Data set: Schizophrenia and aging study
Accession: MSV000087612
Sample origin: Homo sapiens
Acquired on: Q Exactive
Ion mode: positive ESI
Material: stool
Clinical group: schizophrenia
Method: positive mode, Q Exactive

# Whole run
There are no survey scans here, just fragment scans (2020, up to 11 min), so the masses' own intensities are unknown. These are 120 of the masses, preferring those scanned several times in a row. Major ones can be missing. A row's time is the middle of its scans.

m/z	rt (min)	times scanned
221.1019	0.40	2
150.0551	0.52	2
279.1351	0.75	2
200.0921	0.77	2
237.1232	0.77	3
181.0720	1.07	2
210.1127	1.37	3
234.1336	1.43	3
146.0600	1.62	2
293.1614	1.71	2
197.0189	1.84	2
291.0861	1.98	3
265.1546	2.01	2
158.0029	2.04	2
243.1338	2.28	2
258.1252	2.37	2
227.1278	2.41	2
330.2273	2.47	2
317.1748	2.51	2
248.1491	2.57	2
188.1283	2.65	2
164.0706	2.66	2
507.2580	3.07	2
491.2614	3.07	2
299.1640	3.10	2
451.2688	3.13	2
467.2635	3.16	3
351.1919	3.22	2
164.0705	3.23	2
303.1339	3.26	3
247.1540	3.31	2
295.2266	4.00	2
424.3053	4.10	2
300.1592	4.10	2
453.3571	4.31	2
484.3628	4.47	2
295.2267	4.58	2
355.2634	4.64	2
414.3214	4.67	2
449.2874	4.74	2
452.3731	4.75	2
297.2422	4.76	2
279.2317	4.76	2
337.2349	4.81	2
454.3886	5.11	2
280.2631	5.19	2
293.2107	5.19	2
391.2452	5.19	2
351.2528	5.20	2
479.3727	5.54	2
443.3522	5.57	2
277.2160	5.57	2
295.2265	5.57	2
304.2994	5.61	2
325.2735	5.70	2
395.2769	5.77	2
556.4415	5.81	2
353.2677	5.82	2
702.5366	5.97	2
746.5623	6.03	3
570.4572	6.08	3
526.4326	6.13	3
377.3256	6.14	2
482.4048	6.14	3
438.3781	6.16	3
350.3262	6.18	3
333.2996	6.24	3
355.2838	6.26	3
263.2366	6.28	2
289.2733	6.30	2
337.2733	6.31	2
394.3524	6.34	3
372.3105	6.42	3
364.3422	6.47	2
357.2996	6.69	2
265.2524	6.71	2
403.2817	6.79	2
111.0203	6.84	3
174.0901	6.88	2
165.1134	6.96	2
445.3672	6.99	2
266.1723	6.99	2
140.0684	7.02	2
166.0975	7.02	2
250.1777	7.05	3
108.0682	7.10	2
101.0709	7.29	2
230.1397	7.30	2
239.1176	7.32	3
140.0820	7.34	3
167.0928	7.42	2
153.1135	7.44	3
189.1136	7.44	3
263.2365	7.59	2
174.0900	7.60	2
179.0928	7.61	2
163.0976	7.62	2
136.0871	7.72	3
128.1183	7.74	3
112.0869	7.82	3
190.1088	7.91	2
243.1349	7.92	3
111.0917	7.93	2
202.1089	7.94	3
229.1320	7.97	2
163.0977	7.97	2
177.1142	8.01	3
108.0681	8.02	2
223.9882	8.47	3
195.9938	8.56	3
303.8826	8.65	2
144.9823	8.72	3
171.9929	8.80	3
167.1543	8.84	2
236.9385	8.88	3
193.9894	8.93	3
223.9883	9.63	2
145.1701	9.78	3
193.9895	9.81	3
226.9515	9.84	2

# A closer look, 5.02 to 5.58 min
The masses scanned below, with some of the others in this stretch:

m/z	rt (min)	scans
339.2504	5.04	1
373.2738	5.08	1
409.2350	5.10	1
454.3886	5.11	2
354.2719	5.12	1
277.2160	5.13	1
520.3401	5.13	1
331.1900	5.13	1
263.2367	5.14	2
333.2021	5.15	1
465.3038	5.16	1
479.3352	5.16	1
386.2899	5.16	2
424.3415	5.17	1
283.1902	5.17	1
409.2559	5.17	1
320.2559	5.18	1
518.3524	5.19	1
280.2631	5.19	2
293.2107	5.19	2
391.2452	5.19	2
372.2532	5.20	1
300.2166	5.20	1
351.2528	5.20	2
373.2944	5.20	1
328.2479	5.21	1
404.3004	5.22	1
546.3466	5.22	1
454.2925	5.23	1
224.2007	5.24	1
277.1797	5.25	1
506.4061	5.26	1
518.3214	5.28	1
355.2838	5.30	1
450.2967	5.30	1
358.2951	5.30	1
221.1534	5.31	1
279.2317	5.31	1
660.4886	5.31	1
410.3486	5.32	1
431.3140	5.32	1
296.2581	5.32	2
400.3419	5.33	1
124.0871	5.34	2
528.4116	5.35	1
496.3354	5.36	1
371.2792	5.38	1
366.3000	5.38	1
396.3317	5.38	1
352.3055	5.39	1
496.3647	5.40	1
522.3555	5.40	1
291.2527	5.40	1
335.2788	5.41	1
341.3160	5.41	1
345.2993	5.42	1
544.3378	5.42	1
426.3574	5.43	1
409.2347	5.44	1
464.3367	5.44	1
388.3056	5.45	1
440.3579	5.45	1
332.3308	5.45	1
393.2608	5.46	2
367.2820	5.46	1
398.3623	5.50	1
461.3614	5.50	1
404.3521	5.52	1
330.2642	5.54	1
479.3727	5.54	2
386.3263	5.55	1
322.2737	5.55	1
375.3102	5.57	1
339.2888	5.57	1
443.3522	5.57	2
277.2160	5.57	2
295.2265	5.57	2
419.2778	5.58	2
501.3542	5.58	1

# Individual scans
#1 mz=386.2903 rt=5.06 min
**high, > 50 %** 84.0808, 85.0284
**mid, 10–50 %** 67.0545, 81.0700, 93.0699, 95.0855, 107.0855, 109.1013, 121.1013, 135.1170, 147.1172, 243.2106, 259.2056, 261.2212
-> [M+H]+ of CAR 14:1;O, C21H39NO5 (rule-based lipid annotation).
Annotated peaks: 67.0545: C5H7+ | 81.0700: C6H9+ | 84.0808: C5H10N+ | 85.0284: C4H5O2+ | 93.0699: C7H9+ | 95.0855: C7H11+ | 107.0855: C8H11+ | 109.1013: C8H13+ | 121.1013: C9H13+ | 135.1170: C10H15+ | 147.1172: C11H15+ | 243.2106: C18H27+ | 259.2056: C18H27O+ | 261.2212: C18H29O+

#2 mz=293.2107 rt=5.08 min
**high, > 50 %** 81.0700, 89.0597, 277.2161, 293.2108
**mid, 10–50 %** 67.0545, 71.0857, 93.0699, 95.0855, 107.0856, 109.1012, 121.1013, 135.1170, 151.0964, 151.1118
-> Composition C18H29O3+; not identified further. (p = 1.00).
Annotated peaks: 67.0545: C5H7+ | 71.0857: C5H11+ | 81.0700: C6H9+ | 93.0699: C7H9+ | 95.0855: C7H11+ | 107.0856: C8H11+ | 109.1012: C8H13+ | 121.1013: C9H13+ | 135.1170: C10H15+ | 151.1118: C10H15O+ | 293.2108: C18H29O3+ precursor

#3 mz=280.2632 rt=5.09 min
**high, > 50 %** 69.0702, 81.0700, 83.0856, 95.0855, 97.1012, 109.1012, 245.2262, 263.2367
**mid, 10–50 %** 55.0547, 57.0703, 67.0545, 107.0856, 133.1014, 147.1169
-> Composition C18H34NO+; not identified further. (p = 1.00).
Annotated peaks: 55.0547: C4H7+ | 57.0703: C4H9+ | 67.0545: C5H7+ | 69.0702: C5H9+ | 81.0700: C6H9+ | 83.0856: C6H11+ | 95.0855: C7H11+ | 97.1012: C7H13+ | 107.0856: C8H11+ | 109.1012: C8H13+ | 133.1014: C10H13+ | 147.1169: C11H15+ | 245.2262: C18H29+ | 263.2367: C18H31O+

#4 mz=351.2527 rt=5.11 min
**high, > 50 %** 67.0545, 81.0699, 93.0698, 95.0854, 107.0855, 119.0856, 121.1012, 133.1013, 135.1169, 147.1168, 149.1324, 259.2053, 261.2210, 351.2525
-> Composition C21H35O4+; not identified further. (p = 1.00).
Annotated peaks: 67.0545: C5H7+ | 81.0699: C6H9+ | 93.0698: C7H9+ | 95.0854: C7H11+ | 107.0855: C8H11+ | 119.0856: C9H11+ | 121.1012: C9H13+ | 133.1013: C10H13+ | 135.1169: C10H15+ | 147.1168: C11H15+ | 149.1324: C11H17+ | 259.2053: C18H27O+ | 261.2210: C18H29O+ | 351.2525: C21H35O4+ precursor

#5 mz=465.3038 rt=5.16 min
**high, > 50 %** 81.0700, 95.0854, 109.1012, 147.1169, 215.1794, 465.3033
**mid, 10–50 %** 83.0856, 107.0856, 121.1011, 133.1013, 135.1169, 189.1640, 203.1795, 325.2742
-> C27H45O4S+; most likely C27H48O6S as [M+H-2H2O]+. No structure assigned. (p = 0.87). Class: Steroids and steroid derivatives.
Ranked candidates: CC(CCCC(C)C1CCC2C3C(O)CC4CC(O)CCC4(C)C3CCC12C)COS(=O)(=O)O as [M+H-2H2O]+ (in silico), p=0.10 | CC(C)=CCCC(C)C1CCC2C3CC=C4CC(OS(=O)(=O)O)CCC4(C)C3CCC12C as [M+H]+, p=0.07 | CC(C)C(CCC(C)C1CCC2C3C(O)CC4CC(O)CCC4(C)C3CCC12C)OS(=O)(=O)O as [M+H-2H2O]+, p=0.05 | other, p=0.78
Annotated peaks: 81.0700: C6H9+ | 83.0856: C6H11+ | 95.0854: C7H11+ | 107.0856: C8H11+ | 109.1012: C8H13+ | 121.1011: C9H13+ | 133.1013: C10H13+ | 135.1169: C10H15+ | 147.1169: C11H15+ | 189.1640: C14H21+ | 203.1795: C15H23+ | 215.1794: C16H23+ | 325.2742: C20H37O3+ | 465.3033: C27H45O4S+ precursor

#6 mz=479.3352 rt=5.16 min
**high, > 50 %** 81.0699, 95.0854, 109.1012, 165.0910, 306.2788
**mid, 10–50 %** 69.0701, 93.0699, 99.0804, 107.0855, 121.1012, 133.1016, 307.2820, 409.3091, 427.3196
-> C28H47O6+; most likely C28H46O6 as [M+H]+. No structure assigned. A better scan would help confirm this. (p = 0.76).
Annotated peaks: 69.0701: C5H9+ | 81.0699: C6H9+ | 93.0699: C7H9+ | 95.0854: C7H11+ | 99.0804: C6H11O+ | 107.0855: C8H11+ | 109.1012: C8H13+ | 121.1012: C9H13+ | 133.1016: C10H13+ | 165.0910: C10H13O2+

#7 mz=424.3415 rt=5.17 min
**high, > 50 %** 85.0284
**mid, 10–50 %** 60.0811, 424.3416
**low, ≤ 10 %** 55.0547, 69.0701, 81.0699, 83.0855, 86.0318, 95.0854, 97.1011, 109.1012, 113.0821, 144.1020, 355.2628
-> Composition C25H46NO4+; not identified further. (p = 1.00). Class: Fatty Acyls.
Annotated peaks: 60.0811: C3H10N+ | 69.0701: C5H9+ | 81.0699: C6H9+ | 83.0855: C6H11+ | 85.0284: C4H5O2+ | 95.0854: C7H11+ | 424.3416: C25H46NO4+ precursor

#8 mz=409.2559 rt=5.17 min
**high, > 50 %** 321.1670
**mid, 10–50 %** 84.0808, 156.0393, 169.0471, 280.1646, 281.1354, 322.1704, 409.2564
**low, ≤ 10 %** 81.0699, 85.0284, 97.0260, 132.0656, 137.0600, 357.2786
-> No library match. No formula scored well. Small ions: 137.0600 C8H9O2+, 132.0656 C5H10NO3+, 85.0284 C4H5O2+, 84.0808 C5H10N+, 81.0699 C6H9+. Possible markers: 84.0808 (lysine or pipecolate immonium).

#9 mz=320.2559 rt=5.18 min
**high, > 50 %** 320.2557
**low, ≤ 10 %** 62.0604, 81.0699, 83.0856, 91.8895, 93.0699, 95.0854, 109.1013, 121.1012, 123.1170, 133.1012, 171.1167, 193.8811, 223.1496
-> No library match. No formula scored well. Small ions: 123.1170 C9H15+, 109.1013 C8H13+, 95.0854 C7H11+, 93.0699 C7H9+, 83.0856 C6H11+, 81.0699 C6H9+, 62.0604 C2H8NO+.

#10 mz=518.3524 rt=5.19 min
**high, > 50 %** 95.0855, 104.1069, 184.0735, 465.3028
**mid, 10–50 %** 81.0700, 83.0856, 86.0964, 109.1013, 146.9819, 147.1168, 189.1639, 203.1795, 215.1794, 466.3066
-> Comes out with scan 5, and together they fit one molecule, C27H48O6S, as [M+H-2H2O]+ there and [M+NH4]+ here. Going by this scan only: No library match. No formula scored well. Small ions: 147.1168 C11H15+, 109.1013 C8H13+, 104.1069 C5H14NO+, 95.0855 C7H11+, 86.0964 C5H12N+, 83.0856 C6H11+, 81.0700 C6H9+. Possible markers: 104.1069 (choline).

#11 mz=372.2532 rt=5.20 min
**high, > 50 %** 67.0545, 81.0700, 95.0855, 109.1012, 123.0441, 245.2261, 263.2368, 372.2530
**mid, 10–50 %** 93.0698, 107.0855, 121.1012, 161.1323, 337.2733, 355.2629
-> Tentative composition C23H34NO3+. (p = 0.55).
Annotated peaks: 67.0545: C5H7+ | 81.0700: C6H9+ | 93.0698: C7H9+ | 95.0855: C7H11+ | 107.0855: C8H11+ | 109.1012: C8H13+ | 121.1012: C9H13+ | 123.0441: C7H7O2+ | 161.1323: C12H17+ | 245.2261: C18H29+ | 263.2368: C18H31O+ | 372.2530: C23H34NO3+ precursor

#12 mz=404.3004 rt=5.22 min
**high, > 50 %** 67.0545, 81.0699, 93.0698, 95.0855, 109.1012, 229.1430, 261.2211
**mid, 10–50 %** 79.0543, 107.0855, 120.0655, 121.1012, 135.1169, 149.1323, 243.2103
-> Composition C21H42NO6+; not identified further. (p = 1.00).
Annotated peaks: 67.0545: C5H7+ | 79.0543: C6H7+ | 81.0699: C6H9+ | 93.0698: C7H9+ | 95.0855: C7H11+ | 107.0855: C8H11+ | 109.1012: C8H13+ | 121.1012: C9H13+ | 135.1169: C10H15+ | 149.1323: C11H17+ | 229.1430: C12H21O4+ | 243.2103: C18H27+ | 261.2211: C18H29O+

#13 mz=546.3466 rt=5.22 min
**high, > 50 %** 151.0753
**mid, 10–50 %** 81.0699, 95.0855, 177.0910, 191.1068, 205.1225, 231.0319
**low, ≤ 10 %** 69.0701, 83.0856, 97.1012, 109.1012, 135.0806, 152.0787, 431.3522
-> Tentative composition C28H52NO7S+. (p = 0.66).
Annotated peaks: 69.0701: C5H9+ | 81.0699: C6H9+ | 83.0856: C6H11+ | 95.0855: C7H11+ | 97.1012: C7H13+ | 109.1012: C8H13+ | 135.0806: C9H11O+ | 151.0753: C9H11O2+ | 177.0910: C11H13O2+ | 191.1068: C12H15O2+ | 205.1225: C13H17O2+ | 231.0319: C9H11O5S+

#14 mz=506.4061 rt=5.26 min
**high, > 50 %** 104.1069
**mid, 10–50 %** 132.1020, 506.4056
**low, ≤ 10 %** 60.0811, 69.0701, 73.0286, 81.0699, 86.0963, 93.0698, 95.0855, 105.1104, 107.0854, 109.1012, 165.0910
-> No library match. Tentative formulas, best first: C27H56NO7+ 0.32. Small ions: 132.1020 C6H14NO2+, 104.1069 C5H14NO+, 95.0855 C7H11+, 81.0699 C6H9+. Possible markers: 104.1069 (choline).

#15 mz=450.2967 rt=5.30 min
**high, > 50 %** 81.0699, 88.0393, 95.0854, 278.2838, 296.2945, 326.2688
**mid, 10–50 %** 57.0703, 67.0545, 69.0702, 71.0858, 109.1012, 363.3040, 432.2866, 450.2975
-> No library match. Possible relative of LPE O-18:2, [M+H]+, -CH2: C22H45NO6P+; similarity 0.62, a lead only. Tentative formulas, best first: C22H45NO6P+ 0.62; C24H40N3O5+ 0.14. The first would be C22H44NO6P as [M+H]+. If C22H45NO6P+: assigned product ions: 432.2866 C22H43NO5P+, 326.2688 C19H36NO3+, 296.2945 C19H38NO+, 278.2838 C19H36N+, 109.1012 C8H13+, 95.0854 C7H11+, 88.0393 C3H6NO2+, 81.0699 C6H9+, 71.0858 C5H11+, 69.0702 C5H9+, 67.0545 C5H7+, 57.0703 C4H9+. Losses from the precursor: H2O to 432.2866.

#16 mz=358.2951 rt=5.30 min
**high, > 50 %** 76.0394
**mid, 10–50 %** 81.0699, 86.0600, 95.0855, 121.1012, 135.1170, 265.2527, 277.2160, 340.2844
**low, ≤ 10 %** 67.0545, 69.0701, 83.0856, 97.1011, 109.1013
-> Composition C20H40NO4+; not identified further. (p = 1.00). Class: Carboxylic acids and derivatives.
Annotated peaks: 67.0545: C5H7+ | 69.0701: C5H9+ | 76.0394: C2H6NO2+ | 81.0699: C6H9+ | 83.0856: C6H11+ | 86.0600: C4H8NO+ | 95.0855: C7H11+ | 97.1011: C7H13+ | 109.1013: C8H13+ | 121.1012: C9H13+ | 135.1170: C10H15+ | 265.2527: C18H33O+ | 277.2160: C18H29O2+ | 340.2844: C20H38NO3+

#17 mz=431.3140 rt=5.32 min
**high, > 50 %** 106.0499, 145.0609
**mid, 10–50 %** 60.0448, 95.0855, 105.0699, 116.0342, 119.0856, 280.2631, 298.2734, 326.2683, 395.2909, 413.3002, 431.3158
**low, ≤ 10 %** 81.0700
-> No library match. Tentative formulas, best first: C21H44N4O3P+ 0.35. Small ions: 145.0609 C5H9N2O3+, 119.0856 C9H11+, 116.0342 C4H6NO3+, 106.0499 C3H8NO3+, 105.0699 C8H9+, 95.0855 C7H11+, 81.0700 C6H9+, 60.0448 C2H6NO+.

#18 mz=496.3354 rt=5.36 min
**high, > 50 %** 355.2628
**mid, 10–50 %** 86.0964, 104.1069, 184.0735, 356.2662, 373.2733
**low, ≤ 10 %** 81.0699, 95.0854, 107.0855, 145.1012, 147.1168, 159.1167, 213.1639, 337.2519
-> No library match. No formula scored well. Small ions: 159.1167 C12H15+, 147.1168 C11H15+, 145.1012 C11H13+, 107.0855 C8H11+, 104.1069 C5H14NO+, 95.0854 C7H11+, 86.0964 C5H12N+, 81.0699 C6H9+. Possible markers: 104.1069 (choline).

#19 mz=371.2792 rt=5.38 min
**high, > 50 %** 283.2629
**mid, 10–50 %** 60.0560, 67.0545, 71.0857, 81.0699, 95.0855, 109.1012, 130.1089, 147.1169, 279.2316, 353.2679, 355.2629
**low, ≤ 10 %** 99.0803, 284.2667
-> Tentative composition C21H39O5+. (p = 0.84).
Annotated peaks: 67.0545: C5H7+ | 71.0857: C5H11+ | 81.0699: C6H9+ | 95.0855: C7H11+ | 99.0803: C6H11O+ | 109.1012: C8H13+ | 147.1169: C11H15+ | 279.2316: C18H31O2+ | 283.2629: C18H35O2+ | 353.2679: C21H37O4+

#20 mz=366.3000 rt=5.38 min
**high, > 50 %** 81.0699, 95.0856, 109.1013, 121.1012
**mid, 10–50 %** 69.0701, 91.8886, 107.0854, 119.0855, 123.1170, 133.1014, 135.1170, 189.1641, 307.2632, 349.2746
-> C22H40NO3+; most likely C22H36O3 as [M+NH4]+. No structure assigned. (p = 0.91).
Annotated peaks: 69.0701: C5H9+ | 81.0699: C6H9+ | 95.0856: C7H11+ | 107.0854: C8H11+ | 109.1013: C8H13+ | 119.0855: C9H11+ | 121.1012: C9H13+ | 123.1170: C9H15+ | 133.1014: C10H13+ | 135.1170: C10H15+ | 189.1641: C14H21+ | 307.2632: C20H35O2+ | 349.2746: C22H37O3+

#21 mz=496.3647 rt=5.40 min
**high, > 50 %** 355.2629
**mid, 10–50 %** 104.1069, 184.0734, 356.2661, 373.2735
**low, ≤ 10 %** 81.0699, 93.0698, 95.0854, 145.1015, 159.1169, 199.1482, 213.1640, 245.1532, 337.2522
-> Tentative composition C28H50NO6+. Much of the strong signal is not assigned to this ion.

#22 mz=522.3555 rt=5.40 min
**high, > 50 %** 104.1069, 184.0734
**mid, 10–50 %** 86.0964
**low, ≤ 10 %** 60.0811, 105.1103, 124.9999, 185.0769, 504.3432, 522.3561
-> lysophosphatidylcholine; LPC 18:1; C26H52NO7P; [M+H]+.
Annotated peaks: 60.0811: C3H10N+ | 86.0964: C5H12N+ | 104.1069: C5H14NO+ | 124.9999: C2H6O4P+ | 184.0734: C5H15NO4P+ | 522.3561: C26H53NO7P+ precursor

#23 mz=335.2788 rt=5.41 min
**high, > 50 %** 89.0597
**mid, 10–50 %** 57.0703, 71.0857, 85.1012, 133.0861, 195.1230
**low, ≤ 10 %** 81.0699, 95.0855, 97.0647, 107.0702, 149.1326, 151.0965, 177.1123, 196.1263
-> [M+H]+ of C18H38O5; a weak lead is 2-[2-[2-(2-decoxyethoxy)ethoxy]ethoxy]ethanol, CCCCCCCCCCOCCOCCOCCOCCO or something close to it. (p = 0.68). Class: Organooxygen compounds.
Annotated peaks: 57.0703: C4H9+ | 71.0857: C5H11+ | 85.1012: C6H13+ | 107.0702: C4H11O3+ | 151.0965: C6H15O4+ | 195.1230: C8H19O5+

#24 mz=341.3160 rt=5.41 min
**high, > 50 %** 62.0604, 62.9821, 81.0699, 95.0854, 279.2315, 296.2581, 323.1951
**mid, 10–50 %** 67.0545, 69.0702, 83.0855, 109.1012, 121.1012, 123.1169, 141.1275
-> Tentative composition C20H41N2O2+. (p = 0.66).
Annotated peaks: 62.0604: C2H8NO+ | 67.0545: C5H7+ | 69.0702: C5H9+ | 81.0699: C6H9+ | 83.0855: C6H11+ | 95.0854: C7H11+ | 109.1012: C8H13+ | 121.1012: C9H13+ | 123.1169: C9H15+ | 141.1275: C9H17O+ | 296.2581: C18H34NO2+

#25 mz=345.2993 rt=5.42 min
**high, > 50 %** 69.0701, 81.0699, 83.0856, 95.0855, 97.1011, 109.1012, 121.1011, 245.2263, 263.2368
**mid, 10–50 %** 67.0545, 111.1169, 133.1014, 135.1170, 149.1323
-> C20H41O4+; most likely C20H40O4 as [M+H]+. No structure assigned. (p = 0.96).
Annotated peaks: 67.0545: C5H7+ | 69.0701: C5H9+ | 81.0699: C6H9+ | 83.0856: C6H11+ | 95.0855: C7H11+ | 97.1011: C7H13+ | 109.1012: C8H13+ | 111.1169: C8H15+ | 121.1011: C9H13+ | 133.1014: C10H13+ | 135.1170: C10H15+ | 149.1323: C11H17+ | 245.2263: C18H29+ | 263.2368: C18H31O+

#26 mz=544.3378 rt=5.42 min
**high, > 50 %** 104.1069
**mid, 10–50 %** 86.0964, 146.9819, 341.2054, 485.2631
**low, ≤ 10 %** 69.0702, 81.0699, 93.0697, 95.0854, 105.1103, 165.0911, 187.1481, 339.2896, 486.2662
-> Elutes with scan 22, and the two masses fit one molecule, C26H52NO7P, as [M+H]+ there and [M+Na]+ here. Lipid LPC 18:1 (C26H52NO7P, [M+Na]+); chains and positions are not fixed. This ion alone may not settle the call. (p = 0.91).
Annotated peaks: 69.0702: C5H9+ | 81.0699: C6H9+ | 86.0964: C5H12N+ | 95.0854: C7H11+ | 104.1069: C5H14NO+ | 146.9819: C2H5NaO4P+ | 165.0911: C10H13O2+ | 339.2896: C21H39O3+ | 485.2631: C23H43NaO7P+

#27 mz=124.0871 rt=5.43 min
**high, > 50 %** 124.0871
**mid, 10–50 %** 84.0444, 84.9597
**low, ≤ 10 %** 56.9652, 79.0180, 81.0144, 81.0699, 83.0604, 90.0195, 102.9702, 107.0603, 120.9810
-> Tentative composition C6H10N3+. The call may need more than this one scan.

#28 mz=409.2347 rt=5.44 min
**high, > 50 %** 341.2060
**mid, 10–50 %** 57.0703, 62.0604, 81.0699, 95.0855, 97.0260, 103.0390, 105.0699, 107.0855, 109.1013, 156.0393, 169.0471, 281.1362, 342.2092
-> Composition C21H38KO5+; not identified further. This ion alone may not settle the call.

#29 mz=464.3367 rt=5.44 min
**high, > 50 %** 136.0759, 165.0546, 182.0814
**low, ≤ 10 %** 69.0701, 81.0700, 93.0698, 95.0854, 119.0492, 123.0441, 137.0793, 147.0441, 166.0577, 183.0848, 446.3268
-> C27H46NO5+; most likely C27H45NO5 as [M+H]+. No structure assigned. (p = 0.99). Class: Carboxylic acids and derivatives.
Annotated peaks: 69.0701: C5H9+ | 81.0700: C6H9+ | 95.0854: C7H11+ | 123.0441: C7H7O2+ | 136.0759: C8H10NO+ | 147.0441: C9H7O2+ | 165.0546: C9H9O3+ | 182.0814: C9H12NO3+ | 446.3268: C27H44NO4+

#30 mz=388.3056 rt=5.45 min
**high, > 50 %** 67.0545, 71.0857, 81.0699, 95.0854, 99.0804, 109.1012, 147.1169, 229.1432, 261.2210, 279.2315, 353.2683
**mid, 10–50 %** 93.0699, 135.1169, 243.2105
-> C21H42NO5+; most likely C21H38O5 as [M+NH4]+. No structure assigned. (p = 0.99).
Annotated peaks: 67.0545: C5H7+ | 71.0857: C5H11+ | 81.0699: C6H9+ | 93.0699: C7H9+ | 95.0854: C7H11+ | 99.0804: C6H11O+ | 109.1012: C8H13+ | 135.1169: C10H15+ | 147.1169: C11H15+ | 229.1432: C12H21O4+ | 243.2105: C18H27+ | 261.2210: C18H29O+ | 279.2315: C18H31O2+ | 353.2683: C21H37O4+

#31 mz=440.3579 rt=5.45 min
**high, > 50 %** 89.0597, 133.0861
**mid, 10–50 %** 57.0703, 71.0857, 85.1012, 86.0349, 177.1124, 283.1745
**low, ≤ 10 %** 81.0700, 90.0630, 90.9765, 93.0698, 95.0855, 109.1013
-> Tentative composition C22H50NO7+. (p = 0.58).
Ranked candidates for C22H46O7 [M+NH4]+: CCCCCCCCCCOCCOCCOCCOCCOCCOCCO, p=0.39 | other, p=0.61
Annotated peaks: 57.0703: C4H9+ | 71.0857: C5H11+ | 81.0700: C6H9+ | 85.1012: C6H13+ | 89.0597: C4H9O2+ | 93.0698: C7H9+ | 95.0855: C7H11+ | 109.1013: C8H13+ | 133.0861: C6H13O3+ | 177.1124: C8H17O4+ | 283.1745: C12H27O7+

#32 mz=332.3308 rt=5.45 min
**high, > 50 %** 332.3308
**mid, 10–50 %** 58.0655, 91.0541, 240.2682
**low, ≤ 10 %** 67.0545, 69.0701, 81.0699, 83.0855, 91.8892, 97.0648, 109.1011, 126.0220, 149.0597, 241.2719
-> Likely Benzyl-dimethyl-tetradecylammonium, CCCCCCCCCCCCCC[N+](C)(C)Cc1ccccc1 or a close isomer (C23H42N, [M]+). (p = 0.87).
Annotated peaks: 58.0655: C3H8N+ | 67.0545: C5H7+ | 69.0701: C5H9+ | 81.0699: C6H9+ | 83.0855: C6H11+ | 91.0541: C7H7+ | 109.1011: C8H13+ | 240.2682: C16H34N+ | 332.3308: C23H42N+ precursor

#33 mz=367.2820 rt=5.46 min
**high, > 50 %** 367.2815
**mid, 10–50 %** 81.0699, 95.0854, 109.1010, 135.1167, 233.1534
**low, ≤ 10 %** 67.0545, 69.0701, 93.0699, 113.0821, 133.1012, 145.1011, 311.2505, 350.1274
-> Appears at about the same time as scan 25, and the two masses fit one molecule, C20H40O4, as [M+H]+ there and [M+Na]+ here. The ion is then C20H40NaO4+.
Annotated peaks: 67.0545: C5H7+ | 69.0701: C5H9+ | 81.0699: C6H9+ | 93.0699: C7H9+ | 95.0854: C7H11+ | 109.1010: C8H13+ | 133.1012: C10H13+ | 135.1167: C10H15+ | 145.1011: C11H13+ | 367.2815: C20H40NaO4+ precursor

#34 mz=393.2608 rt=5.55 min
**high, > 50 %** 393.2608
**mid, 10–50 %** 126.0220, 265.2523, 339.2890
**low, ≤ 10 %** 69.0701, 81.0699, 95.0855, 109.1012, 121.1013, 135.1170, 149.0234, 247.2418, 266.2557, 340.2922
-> Elutes with scan 30, and the two masses fit one molecule, C21H38O5, as [M+NH4]+ there and [M+Na]+ here. So this ion is probably C21H38NaO5+.
Annotated peaks: 69.0701: C5H9+ | 81.0699: C6H9+ | 95.0855: C7H11+ | 109.1012: C8H13+ | 121.1013: C9H13+ | 135.1170: C10H15+ | 247.2418: C18H31+ | 265.2523: C18H33O+ | 393.2608: C21H38NaO5+ precursor

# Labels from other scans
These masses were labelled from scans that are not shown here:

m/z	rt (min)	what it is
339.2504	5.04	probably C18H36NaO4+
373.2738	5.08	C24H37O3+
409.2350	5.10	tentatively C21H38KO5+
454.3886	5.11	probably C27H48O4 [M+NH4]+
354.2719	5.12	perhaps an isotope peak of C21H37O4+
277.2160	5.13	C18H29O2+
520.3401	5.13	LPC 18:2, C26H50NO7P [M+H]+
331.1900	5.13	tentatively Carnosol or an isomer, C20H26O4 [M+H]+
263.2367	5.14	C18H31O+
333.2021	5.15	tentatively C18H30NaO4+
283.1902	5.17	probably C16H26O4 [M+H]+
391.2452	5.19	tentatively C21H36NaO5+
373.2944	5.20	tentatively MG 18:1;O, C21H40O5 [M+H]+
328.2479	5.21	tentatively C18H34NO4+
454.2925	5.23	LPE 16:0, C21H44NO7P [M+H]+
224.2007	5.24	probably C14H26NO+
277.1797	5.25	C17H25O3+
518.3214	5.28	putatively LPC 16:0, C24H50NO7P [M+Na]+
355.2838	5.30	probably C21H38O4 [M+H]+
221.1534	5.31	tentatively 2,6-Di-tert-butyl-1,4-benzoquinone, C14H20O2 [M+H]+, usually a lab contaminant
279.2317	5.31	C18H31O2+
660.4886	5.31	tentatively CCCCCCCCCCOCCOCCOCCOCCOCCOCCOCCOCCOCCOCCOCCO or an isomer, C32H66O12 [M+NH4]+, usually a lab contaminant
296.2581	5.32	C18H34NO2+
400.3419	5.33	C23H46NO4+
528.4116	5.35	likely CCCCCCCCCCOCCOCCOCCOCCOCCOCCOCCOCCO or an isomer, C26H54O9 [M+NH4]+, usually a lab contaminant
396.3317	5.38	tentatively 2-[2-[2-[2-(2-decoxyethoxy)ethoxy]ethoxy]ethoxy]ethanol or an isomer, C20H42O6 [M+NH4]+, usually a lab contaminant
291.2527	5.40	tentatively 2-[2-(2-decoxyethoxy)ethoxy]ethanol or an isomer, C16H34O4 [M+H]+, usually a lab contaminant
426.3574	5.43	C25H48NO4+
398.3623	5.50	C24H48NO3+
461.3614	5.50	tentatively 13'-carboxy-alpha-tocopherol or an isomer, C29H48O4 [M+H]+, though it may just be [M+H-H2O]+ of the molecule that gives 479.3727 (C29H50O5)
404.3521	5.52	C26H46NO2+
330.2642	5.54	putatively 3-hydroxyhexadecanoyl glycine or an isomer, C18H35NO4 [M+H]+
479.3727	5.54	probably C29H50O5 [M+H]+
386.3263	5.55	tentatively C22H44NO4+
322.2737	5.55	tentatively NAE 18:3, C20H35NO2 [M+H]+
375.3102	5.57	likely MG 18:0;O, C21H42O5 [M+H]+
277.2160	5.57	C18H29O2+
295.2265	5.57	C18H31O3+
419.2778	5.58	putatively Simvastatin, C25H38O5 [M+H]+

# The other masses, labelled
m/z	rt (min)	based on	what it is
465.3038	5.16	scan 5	probably C27H48O6S [M+H-2H2O]+
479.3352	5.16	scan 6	probably C28H46O6 [M+H]+
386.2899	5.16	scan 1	CAR 14:1;O, C21H39NO5 [M+H]+
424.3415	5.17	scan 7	C25H46NO4+
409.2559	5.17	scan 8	not assigned
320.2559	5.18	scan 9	not assigned
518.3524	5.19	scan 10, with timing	probably [M+NH4]+ of the molecule that gives 465.3038 (C27H48O6S)
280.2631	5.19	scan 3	C18H34NO+
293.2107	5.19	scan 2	C18H29O3+
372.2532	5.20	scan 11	tentatively C23H34NO3+
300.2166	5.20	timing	probably [M+NH4]+ of the molecule that gives 283.1902 (C16H26O4)
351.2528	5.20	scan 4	C21H35O4+
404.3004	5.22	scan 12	C21H42NO6+
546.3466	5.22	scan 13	tentatively C28H52NO7S+
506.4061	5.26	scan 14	not assigned
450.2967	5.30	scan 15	not assigned
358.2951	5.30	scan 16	C20H40NO4+
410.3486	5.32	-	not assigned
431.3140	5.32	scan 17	not assigned
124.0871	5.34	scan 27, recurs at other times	tentatively C6H10N3+ (perhaps background, or a peak's tail)
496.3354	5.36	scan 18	not assigned
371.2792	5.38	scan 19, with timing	probably [M+H]+ of the molecule that gives 388.3056 (C21H38O5)
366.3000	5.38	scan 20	probably C22H36O3 [M+NH4]+
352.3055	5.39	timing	probably [M+NH4]+ of the molecule that gives 335.2788 (C18H38O5), usually a lab contaminant
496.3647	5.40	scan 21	tentatively C28H50NO6+ (the spectrum may be mixed)
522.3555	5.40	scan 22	LPC 18:1, C26H52NO7P [M+H]+
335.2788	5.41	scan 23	tentatively 2-[2-[2-(2-decoxyethoxy)ethoxy]ethoxy]ethanol or an isomer, C18H38O5 [M+H]+, usually a lab contaminant
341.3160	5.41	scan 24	tentatively C20H41N2O2+
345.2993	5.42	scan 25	probably C20H40O4 [M+H]+
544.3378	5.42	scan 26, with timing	probably [M+Na]+ of the molecule that gives 522.3555 (LPC 18:1)
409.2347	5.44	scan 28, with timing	probably [M+K]+ of the molecule that gives 388.3056 (C21H38O5)
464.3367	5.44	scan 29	probably C27H45NO5 [M+H]+
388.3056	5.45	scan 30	probably C21H38O5 [M+NH4]+
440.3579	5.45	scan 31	tentatively C22H50NO7+, in a PEG-type series, so probably a contaminant
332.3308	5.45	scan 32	likely Benzyl-dimethyl-tetradecylammonium or an isomer, C23H42N [M]+, usually a lab contaminant
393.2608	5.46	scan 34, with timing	probably [M+Na]+ of the molecule that gives 388.3056 (C21H38O5)
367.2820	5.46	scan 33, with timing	probably [M+Na]+ of the molecule that gives 345.2993 (C20H40O4)
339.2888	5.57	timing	probably [M+H-2H2O]+ of the molecule that gives 375.3102 (likely MG 18:0;O)
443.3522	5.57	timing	probably [M+H-2H2O]+ of the molecule that gives 479.3727 (C29H50O5)
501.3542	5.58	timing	probably [M+Na]+ of the molecule that gives 479.3727 (C29H50O5)

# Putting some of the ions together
- At 5.16 min, 2 masses probably come from one molecule, C27H48O6S: 465.3038 [M+H-2H2O]+ and 518.3524 [M+NH4]+.
- At 5.17 min, 2 masses probably come from one molecule, C16H26O4: 283.1902 [M+H]+ and 300.2166 [M+NH4]+.
- At 5.40 min, 2 masses probably come from one molecule, LPC 18:1 (C26H52NO7P): 522.3555 [M+H]+ and 544.3378 [M+Na]+.
- At 5.41 min, 2 masses probably come from one molecule, tentatively 2-[2-[2-(2-decoxyethoxy)ethoxy]ethoxy]ethanol or an isomer (C18H38O5), usually a lab contaminant: 335.2788 [M+H]+ and 352.3055 [M+NH4]+.
- At 5.42 min, 2 masses probably come from one molecule, C20H40O4: 345.2993 [M+H]+ and 367.2820 [M+Na]+.
- At 5.45 min, 4 masses probably come from one molecule, C21H38O5: 388.3056 [M+NH4]+, 371.2792 [M+H]+, 393.2608 [M+Na]+ and 409.2347 [M+K]+.
- At 5.54 min, 3 masses probably come from one molecule, C29H50O5: 479.3727 [M+H]+, 501.3542 [M+Na]+ and 443.3522 [M+H-2H2O]+.
- At 5.57 min, 2 masses probably come from one molecule, likely MG 18:0;O (C21H42O5): 375.3102 [M+H]+ and 339.2888 [M+H-2H2O]+.